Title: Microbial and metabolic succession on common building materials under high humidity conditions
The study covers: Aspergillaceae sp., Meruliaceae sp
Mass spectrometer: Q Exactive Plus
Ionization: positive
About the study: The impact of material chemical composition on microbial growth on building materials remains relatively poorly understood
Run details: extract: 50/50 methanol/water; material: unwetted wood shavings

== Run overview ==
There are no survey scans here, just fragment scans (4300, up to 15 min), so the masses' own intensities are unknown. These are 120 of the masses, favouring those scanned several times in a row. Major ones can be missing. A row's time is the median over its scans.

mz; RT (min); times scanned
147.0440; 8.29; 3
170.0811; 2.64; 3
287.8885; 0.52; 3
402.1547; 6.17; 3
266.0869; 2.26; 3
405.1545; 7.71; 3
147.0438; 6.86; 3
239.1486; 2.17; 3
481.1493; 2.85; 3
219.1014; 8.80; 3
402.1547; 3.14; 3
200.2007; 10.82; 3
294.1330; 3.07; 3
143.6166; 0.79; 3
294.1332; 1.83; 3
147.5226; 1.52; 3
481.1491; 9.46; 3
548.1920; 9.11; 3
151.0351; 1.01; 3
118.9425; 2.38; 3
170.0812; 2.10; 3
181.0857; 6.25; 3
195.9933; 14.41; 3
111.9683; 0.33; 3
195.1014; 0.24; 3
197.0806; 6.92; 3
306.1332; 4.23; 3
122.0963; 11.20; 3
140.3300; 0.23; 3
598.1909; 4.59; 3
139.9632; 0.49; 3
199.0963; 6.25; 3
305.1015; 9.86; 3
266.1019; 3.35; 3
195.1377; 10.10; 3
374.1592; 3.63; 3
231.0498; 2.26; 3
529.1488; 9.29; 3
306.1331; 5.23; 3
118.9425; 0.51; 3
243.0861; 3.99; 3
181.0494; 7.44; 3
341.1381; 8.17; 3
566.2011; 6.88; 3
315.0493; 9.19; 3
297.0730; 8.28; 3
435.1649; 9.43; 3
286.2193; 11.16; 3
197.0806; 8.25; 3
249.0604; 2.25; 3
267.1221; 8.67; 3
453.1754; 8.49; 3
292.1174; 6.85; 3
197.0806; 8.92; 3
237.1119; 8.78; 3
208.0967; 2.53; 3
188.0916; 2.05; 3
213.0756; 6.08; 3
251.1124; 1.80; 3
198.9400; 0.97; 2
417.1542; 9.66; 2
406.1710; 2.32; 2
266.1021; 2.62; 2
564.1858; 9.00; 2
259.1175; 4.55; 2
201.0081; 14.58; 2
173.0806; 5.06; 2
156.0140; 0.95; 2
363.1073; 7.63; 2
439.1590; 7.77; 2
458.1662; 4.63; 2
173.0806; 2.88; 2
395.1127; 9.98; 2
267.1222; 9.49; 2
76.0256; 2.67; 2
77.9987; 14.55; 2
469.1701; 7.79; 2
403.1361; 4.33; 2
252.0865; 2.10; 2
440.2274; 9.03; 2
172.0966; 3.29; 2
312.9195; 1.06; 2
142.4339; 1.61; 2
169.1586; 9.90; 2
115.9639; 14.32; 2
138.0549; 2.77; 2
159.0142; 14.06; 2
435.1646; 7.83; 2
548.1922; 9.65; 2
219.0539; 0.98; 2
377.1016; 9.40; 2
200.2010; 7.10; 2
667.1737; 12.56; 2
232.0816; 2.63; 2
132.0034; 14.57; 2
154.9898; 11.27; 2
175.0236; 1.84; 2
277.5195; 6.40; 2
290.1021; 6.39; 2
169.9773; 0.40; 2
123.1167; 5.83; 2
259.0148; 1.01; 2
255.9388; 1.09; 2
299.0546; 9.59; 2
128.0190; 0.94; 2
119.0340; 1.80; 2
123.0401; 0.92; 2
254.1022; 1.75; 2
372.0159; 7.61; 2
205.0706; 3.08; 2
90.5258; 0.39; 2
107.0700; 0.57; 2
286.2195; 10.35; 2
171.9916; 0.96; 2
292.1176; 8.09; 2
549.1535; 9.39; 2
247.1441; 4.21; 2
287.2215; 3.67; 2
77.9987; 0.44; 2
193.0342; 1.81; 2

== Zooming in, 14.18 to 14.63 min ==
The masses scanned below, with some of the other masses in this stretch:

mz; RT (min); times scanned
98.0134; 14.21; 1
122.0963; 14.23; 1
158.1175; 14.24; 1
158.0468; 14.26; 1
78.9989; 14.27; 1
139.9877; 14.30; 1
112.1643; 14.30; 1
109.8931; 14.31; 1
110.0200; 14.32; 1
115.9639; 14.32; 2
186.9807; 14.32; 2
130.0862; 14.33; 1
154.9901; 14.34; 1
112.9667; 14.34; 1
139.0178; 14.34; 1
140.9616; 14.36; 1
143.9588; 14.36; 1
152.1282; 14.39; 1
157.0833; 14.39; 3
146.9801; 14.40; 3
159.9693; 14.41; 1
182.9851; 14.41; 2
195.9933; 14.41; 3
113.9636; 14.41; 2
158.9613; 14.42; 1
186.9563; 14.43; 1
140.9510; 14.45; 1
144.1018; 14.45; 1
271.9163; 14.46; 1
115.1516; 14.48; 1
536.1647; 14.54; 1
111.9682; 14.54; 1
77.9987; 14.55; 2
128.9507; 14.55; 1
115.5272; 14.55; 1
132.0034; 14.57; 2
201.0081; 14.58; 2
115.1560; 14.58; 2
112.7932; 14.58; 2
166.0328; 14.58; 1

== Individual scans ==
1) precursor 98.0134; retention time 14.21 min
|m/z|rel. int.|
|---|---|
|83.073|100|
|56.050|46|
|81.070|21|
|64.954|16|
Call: Likely inorganic or metal-containing ion. This scan alone may not settle the call.

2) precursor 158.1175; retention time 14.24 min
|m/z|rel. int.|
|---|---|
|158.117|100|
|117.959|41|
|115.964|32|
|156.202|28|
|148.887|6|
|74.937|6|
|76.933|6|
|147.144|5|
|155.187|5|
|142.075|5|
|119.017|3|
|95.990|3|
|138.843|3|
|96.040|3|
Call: Tentative composition C8H16NO2+.

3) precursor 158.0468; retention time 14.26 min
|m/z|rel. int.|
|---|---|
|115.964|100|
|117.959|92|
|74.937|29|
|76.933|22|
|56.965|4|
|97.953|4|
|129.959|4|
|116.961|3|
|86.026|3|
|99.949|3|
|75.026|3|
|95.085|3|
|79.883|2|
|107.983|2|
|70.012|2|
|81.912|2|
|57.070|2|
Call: Likely nickel adduct ion: NiC6H14N+.

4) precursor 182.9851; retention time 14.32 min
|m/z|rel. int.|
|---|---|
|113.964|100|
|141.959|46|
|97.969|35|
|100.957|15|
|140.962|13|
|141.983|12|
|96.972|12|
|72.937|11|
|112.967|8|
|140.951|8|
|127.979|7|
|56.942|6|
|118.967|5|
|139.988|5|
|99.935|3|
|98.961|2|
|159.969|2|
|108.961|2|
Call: Likely iron adduct ion: FeC5H7N2O2+.

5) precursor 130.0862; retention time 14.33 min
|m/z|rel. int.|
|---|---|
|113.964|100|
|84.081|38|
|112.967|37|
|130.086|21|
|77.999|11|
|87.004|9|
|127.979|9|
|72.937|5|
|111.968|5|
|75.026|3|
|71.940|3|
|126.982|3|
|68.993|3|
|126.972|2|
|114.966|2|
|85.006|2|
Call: Ion formula C6H12NO2+; adduct and structure open. This scan alone may not settle the call. Much of the strong signal is not assigned to this ion.

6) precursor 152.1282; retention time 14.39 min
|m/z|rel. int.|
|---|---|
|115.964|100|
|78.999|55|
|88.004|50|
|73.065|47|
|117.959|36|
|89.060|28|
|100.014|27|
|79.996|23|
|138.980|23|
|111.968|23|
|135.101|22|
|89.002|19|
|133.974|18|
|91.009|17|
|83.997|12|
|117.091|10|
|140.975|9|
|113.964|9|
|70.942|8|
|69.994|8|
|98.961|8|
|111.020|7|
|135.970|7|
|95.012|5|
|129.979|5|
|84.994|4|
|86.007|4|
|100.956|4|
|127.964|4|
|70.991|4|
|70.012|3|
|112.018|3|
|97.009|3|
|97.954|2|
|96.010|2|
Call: Ion formula C6H18NO3+; adduct and structure open. Much of the strong signal is not assigned to this ion.

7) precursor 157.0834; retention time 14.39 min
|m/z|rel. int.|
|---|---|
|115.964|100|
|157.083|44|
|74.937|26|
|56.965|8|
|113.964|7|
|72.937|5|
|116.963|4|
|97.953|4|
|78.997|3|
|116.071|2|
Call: Ion formula C6H14NaO3+; adduct and structure open. This ion alone may not settle the call. Much of the strong signal is not assigned to this ion.

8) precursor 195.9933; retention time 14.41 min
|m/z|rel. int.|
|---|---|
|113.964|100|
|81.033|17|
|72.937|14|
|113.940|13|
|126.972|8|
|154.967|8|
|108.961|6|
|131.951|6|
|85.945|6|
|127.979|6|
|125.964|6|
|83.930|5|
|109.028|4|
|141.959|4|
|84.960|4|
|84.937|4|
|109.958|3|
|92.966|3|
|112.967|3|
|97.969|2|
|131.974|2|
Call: Likely inorganic or metal-containing ion.

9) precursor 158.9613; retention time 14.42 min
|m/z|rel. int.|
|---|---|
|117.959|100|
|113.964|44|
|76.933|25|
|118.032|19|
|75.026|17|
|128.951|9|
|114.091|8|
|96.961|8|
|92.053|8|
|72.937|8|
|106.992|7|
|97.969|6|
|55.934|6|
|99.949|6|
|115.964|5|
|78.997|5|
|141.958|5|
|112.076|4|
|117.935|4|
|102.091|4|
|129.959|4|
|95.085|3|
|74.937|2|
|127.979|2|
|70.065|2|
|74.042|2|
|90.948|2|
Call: Likely salt cluster ion.

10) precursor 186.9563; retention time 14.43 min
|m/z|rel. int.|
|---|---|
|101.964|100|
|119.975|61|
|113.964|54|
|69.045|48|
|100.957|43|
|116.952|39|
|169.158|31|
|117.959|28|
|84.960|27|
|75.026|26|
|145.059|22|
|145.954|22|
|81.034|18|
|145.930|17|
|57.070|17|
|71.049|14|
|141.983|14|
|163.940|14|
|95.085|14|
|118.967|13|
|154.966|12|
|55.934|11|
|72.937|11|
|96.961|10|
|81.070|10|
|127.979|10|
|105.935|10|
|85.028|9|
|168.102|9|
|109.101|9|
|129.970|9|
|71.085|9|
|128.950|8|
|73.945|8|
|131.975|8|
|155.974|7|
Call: Likely inorganic or metal-containing ion. This scan alone may not settle the call.

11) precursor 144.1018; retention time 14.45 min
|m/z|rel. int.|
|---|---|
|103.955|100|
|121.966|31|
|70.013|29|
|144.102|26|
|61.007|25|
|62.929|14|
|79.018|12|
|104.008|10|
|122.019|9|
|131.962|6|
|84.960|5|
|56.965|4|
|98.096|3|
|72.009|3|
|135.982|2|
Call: Tentative composition C7H14NO2+. Much of the strong signal is not assigned to this ion.

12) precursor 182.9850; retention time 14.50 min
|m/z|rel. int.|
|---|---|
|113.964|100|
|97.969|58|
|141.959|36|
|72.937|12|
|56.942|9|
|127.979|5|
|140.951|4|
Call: Likely inorganic or metal-containing ion.

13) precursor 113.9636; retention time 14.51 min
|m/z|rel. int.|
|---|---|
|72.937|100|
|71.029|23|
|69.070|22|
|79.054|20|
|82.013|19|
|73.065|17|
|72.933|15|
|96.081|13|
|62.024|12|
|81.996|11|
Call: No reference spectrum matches. No formula scored well.

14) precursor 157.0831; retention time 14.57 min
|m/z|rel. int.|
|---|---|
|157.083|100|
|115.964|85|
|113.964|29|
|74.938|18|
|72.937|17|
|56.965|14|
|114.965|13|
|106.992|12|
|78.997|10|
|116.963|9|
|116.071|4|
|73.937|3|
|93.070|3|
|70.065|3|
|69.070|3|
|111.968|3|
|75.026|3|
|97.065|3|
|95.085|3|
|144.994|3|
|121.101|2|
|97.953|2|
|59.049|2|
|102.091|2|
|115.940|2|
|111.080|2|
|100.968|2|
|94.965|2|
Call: Tentative composition C6H14NaO3+. This ion alone may not settle the call. Much of the strong signal is not assigned to this ion.

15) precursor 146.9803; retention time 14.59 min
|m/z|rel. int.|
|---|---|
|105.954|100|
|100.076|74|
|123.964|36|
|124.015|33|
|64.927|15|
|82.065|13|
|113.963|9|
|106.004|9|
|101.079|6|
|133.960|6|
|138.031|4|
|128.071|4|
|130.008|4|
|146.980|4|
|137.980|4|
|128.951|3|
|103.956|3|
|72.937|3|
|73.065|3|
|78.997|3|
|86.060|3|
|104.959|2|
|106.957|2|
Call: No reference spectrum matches. No formula scored well.

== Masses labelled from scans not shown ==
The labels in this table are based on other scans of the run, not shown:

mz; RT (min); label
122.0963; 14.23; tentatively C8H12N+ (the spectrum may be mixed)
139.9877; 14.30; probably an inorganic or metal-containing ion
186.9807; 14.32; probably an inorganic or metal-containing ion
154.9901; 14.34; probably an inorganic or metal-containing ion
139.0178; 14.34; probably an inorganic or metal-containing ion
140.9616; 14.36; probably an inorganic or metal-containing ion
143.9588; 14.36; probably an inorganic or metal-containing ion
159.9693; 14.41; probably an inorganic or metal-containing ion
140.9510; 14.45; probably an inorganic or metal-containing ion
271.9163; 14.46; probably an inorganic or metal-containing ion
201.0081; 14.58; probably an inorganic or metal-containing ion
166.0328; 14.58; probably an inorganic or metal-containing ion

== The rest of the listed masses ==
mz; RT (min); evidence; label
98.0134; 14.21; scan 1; probably an inorganic or metal-containing ion
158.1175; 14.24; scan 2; tentatively C8H16NO2+
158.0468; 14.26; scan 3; probably a nickel adduct ion
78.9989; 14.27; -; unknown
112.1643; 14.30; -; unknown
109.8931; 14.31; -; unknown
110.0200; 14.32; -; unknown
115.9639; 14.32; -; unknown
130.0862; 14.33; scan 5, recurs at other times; probably C6H12NO2+ (the spectrum may be mixed) (perhaps background, or a peak's tail)
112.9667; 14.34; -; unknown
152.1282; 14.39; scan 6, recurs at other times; probably C6H18NO3+ (the spectrum may be mixed) (perhaps background, or a peak's tail)
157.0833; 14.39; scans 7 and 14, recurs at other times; probably C6H14NaO3+ (the spectrum may be mixed) (perhaps background, or a peak's tail)
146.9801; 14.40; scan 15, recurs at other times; unknown (perhaps background, or a peak's tail)
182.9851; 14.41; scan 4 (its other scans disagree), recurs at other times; probably an iron adduct ion (perhaps background, or a peak's tail)
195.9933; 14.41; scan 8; probably an inorganic or metal-containing ion
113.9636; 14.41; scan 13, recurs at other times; unknown (perhaps background, or a peak's tail)
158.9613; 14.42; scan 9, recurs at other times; probably a salt cluster ion (perhaps background, or a peak's tail)
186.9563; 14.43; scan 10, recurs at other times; probably an inorganic or metal-containing ion (perhaps background, or a peak's tail)
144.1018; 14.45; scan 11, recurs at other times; tentatively C7H14NO2+ (the spectrum may be mixed) (perhaps background, or a peak's tail)
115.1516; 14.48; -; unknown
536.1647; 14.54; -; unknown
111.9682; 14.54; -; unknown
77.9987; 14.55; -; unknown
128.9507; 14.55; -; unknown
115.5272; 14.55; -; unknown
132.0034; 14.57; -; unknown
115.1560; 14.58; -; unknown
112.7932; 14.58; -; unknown